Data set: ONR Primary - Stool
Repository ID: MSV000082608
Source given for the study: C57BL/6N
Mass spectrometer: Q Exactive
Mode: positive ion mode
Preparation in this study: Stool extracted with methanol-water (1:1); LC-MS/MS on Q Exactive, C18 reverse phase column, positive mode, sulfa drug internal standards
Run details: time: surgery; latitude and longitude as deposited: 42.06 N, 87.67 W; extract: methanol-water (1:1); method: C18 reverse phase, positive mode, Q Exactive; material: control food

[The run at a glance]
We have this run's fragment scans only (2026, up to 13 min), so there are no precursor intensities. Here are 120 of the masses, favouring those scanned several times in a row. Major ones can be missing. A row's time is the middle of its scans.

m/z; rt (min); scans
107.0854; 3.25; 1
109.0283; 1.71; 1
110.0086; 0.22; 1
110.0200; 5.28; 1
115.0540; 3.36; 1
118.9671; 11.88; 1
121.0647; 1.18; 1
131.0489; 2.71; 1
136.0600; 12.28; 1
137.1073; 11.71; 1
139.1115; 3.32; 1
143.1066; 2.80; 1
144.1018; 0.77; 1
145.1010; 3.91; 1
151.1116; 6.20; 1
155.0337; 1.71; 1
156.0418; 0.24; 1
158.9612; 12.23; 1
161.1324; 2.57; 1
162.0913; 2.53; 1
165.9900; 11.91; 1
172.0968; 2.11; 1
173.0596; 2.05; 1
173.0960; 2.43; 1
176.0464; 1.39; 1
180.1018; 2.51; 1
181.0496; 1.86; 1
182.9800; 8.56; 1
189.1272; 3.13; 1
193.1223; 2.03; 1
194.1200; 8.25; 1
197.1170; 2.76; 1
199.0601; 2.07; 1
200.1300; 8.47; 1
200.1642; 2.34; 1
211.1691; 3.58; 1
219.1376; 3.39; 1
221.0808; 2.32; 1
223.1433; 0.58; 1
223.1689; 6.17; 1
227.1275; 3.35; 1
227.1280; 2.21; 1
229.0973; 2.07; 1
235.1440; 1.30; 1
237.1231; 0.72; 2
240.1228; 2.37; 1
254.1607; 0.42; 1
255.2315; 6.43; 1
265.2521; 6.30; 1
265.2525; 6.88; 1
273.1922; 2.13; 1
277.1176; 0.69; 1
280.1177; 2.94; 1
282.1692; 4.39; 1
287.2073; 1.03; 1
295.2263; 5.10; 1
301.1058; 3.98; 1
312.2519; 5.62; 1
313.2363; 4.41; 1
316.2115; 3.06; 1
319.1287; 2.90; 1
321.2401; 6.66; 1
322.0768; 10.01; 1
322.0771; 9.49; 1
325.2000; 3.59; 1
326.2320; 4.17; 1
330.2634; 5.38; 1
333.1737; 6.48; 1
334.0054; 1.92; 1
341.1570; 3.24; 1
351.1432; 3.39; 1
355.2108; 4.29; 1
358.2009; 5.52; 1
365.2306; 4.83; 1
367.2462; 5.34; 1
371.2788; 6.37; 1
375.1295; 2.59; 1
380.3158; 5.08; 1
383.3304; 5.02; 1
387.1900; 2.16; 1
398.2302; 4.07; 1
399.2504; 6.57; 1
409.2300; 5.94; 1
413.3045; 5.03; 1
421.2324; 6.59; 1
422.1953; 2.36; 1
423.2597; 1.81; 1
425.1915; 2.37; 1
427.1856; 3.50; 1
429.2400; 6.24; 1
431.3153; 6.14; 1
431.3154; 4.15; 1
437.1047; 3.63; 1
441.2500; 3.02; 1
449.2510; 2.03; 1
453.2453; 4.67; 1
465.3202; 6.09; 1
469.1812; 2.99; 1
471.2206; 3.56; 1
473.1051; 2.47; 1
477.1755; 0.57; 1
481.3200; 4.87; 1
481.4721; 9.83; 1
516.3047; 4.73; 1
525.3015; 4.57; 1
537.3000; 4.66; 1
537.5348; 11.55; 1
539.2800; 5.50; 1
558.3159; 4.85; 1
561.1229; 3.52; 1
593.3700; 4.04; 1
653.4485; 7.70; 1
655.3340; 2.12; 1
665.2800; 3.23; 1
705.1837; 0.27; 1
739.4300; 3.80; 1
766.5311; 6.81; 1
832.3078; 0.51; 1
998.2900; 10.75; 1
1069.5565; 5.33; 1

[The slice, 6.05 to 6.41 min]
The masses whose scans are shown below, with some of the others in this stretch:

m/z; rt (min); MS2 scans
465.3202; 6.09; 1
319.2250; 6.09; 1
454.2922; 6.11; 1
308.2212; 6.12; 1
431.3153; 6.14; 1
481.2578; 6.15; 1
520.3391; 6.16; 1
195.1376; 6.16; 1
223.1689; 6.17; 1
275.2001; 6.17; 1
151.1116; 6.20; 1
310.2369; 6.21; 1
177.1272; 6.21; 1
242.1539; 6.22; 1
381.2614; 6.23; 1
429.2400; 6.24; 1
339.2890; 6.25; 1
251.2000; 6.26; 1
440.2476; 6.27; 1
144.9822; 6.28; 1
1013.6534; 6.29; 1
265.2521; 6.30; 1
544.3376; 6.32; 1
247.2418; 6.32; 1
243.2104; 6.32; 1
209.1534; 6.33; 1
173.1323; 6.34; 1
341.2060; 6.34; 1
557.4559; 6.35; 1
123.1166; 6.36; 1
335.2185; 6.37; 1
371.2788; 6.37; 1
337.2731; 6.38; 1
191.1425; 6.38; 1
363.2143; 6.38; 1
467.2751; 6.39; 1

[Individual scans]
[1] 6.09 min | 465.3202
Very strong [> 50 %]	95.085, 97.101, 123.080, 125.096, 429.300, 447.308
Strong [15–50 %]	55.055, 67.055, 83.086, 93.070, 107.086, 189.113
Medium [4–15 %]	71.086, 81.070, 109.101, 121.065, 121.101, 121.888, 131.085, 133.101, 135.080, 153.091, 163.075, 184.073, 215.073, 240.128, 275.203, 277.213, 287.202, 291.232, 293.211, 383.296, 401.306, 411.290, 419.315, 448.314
Mass differences fit 2 H2O to 429.300, CH2O2 to 419.315, 3 H2O to 411.290, CH2O2 + H2O to 401.306. Small ions: 125.096 C8H13O+, 123.080 C8H11O+, 97.101 C7H13+, 95.085 C7H11+, 67.055 C5H7+. Formula: undetermined. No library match.

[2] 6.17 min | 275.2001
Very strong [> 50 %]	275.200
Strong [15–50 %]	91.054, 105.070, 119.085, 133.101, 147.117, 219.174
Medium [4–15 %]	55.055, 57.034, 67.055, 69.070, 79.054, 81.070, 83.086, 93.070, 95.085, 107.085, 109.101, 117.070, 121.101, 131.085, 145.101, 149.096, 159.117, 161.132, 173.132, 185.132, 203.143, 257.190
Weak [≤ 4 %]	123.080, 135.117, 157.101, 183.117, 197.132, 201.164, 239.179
Ion formula C18H27O2+; adduct and structure open. Estimated probability 1.00. Likely class: Fatty Acyls.

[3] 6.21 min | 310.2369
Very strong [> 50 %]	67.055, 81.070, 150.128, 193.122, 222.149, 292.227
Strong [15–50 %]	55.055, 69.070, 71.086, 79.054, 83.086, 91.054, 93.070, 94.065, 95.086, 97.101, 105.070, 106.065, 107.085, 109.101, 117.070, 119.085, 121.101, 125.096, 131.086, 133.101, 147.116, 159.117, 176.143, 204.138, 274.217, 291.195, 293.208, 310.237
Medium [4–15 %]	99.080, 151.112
Ion formula C18H32NO3+; adduct and structure open. Estimated probability 0.99.

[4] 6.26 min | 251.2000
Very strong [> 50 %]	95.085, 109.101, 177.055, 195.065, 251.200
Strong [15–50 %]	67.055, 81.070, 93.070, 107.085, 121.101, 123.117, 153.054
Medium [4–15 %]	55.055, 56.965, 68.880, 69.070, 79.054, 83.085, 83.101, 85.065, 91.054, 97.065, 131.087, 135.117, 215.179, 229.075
Ion formula C16H27O2+; adduct and structure open. Estimated probability 1.00.

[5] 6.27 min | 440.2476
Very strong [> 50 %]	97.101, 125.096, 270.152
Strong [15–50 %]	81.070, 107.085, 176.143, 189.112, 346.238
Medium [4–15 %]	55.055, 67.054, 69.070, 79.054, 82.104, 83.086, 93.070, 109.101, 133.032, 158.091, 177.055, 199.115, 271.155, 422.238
Ion formula probably C23H38NO5S+. This scan alone may not settle the call. Estimated probability 0.67.

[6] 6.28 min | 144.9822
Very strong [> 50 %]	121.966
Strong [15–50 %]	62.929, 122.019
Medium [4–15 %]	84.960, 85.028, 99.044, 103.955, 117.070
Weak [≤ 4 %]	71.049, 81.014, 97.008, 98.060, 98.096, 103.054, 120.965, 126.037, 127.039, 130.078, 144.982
Formula: undetermined. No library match.

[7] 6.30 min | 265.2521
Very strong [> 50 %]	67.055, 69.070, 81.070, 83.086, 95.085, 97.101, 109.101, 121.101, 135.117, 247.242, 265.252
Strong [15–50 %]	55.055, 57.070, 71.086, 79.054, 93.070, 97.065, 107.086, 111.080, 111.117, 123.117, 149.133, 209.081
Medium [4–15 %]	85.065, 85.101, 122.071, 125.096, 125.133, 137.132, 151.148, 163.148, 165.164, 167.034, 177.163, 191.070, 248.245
Assigned product ions: 121.101 C9H13+, 95.085 C7H11+. Ion formula C18H33O+; adduct and structure open. Estimated probability 1.00. Likely class: Fatty Acyls.

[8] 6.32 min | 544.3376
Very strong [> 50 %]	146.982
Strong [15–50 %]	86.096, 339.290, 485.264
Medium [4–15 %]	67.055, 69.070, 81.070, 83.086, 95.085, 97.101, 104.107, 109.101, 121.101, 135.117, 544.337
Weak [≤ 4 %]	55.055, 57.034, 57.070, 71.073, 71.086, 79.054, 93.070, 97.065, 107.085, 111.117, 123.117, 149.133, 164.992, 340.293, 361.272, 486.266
[M+Na]+ of LPC 18:1, C26H52NO7P. Estimated probability 0.91.

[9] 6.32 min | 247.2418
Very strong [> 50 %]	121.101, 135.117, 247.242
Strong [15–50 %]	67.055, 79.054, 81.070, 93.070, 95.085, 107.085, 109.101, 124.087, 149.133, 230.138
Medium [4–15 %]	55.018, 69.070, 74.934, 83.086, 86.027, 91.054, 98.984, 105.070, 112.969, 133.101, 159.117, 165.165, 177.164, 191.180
Assigned ions: 149.133 C11H17+, 135.117 C10H15+, 121.101 C9H13+, 107.085 C8H11+, 95.085 C7H11+, 81.070 C6H9+. Ion formula C18H31+; adduct and structure open. Estimated probability 1.00.

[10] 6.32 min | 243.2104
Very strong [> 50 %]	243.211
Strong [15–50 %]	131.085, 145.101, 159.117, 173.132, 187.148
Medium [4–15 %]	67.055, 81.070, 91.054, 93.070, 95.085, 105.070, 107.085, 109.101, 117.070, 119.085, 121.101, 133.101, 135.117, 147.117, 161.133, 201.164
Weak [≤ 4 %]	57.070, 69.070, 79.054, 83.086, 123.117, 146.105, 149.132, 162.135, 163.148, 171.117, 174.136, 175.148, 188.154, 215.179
Ion formula C18H27+; adduct and structure open. Estimated probability 1.00.

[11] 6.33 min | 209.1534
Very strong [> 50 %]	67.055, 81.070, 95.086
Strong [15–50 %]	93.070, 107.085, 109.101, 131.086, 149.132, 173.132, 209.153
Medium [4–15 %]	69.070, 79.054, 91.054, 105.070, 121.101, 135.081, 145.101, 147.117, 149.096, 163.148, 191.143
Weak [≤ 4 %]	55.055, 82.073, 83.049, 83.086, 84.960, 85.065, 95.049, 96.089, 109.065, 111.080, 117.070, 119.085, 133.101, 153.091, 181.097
Peaks explained: 173.132 C13H17+, 149.132 C11H17+, 107.085 C8H11+, 95.086 C7H11+, 81.070 C6H9+, 67.055 C5H7+. Ion formula C13H21O2+; adduct and structure open. Estimated probability 1.00.

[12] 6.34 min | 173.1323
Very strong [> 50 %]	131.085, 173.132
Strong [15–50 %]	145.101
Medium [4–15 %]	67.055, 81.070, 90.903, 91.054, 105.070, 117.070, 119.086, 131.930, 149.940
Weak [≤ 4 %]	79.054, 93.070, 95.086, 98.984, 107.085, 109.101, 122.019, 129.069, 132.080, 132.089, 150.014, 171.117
Peaks explained: 145.101 C11H13+, 131.085 C10H11+. Ion formula C13H17+; adduct and structure open. Estimated probability 0.99.

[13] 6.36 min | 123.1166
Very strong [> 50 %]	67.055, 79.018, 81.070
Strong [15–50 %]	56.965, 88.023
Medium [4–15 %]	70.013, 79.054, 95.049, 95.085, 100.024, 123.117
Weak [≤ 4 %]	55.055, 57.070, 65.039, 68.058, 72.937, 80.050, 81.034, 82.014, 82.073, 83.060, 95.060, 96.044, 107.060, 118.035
Ion formula C9H15+; adduct and structure open. Estimated probability 1.00.

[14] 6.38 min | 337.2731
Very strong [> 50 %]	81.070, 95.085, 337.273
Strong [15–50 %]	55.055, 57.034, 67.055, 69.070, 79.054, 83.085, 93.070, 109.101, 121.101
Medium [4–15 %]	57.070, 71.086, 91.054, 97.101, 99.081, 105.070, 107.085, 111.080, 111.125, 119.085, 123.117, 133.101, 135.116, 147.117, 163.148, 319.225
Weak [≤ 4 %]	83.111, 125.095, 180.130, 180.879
Assigned product ions: 109.101 C8H13+, 95.085 C7H11+, 81.070 C6H9+, 69.070 C5H9+. Ion formula C21H37O3+; adduct and structure open. Estimated probability 1.00.

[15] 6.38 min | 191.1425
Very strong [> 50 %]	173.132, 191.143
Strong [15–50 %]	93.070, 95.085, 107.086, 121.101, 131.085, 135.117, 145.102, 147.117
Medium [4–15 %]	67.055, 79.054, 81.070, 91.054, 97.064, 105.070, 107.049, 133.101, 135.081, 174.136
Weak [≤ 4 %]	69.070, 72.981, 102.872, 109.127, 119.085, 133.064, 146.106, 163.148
Ion formula C13H19O+; adduct and structure open. Estimated probability 1.00.

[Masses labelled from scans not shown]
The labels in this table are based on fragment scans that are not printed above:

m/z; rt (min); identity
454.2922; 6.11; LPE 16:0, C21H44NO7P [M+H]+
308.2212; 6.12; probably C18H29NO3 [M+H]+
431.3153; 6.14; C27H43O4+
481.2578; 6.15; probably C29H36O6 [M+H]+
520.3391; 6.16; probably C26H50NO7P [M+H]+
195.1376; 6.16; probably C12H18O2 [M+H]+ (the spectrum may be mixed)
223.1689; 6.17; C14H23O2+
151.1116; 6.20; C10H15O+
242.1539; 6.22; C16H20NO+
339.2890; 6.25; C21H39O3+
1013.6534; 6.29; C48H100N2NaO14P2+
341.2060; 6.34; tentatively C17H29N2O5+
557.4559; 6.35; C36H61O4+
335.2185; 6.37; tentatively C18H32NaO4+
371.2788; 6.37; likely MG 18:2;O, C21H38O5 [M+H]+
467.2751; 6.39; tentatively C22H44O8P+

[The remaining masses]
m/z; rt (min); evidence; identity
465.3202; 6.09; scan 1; unlabelled
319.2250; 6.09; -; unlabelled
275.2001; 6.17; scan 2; C18H27O2+
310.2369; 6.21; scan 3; C18H32NO3+
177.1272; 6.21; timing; probably [M+H-H2O]+ of the molecule that gives 195.1376 (C12H18O2)
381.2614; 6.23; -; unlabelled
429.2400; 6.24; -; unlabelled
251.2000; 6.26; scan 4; C16H27O2+
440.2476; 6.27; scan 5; tentatively C23H38NO5S+
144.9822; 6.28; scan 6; unlabelled
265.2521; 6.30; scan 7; C18H33O+
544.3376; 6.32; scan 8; LPC 18:1, C26H52NO7P [M+Na]+
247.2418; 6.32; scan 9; C18H31+
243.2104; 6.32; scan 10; C18H27+
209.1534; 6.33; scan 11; C13H21O2+
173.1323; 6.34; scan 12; C13H17+
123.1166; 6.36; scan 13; C9H15+
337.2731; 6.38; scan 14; C21H37O3+
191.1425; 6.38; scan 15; C13H19O+
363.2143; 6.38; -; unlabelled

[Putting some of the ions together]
- At 6.16 min, 2 masses probably come from one molecule, C12H18O2: 195.1376 [M+H]+ and 177.1272 [M+H-H2O]+.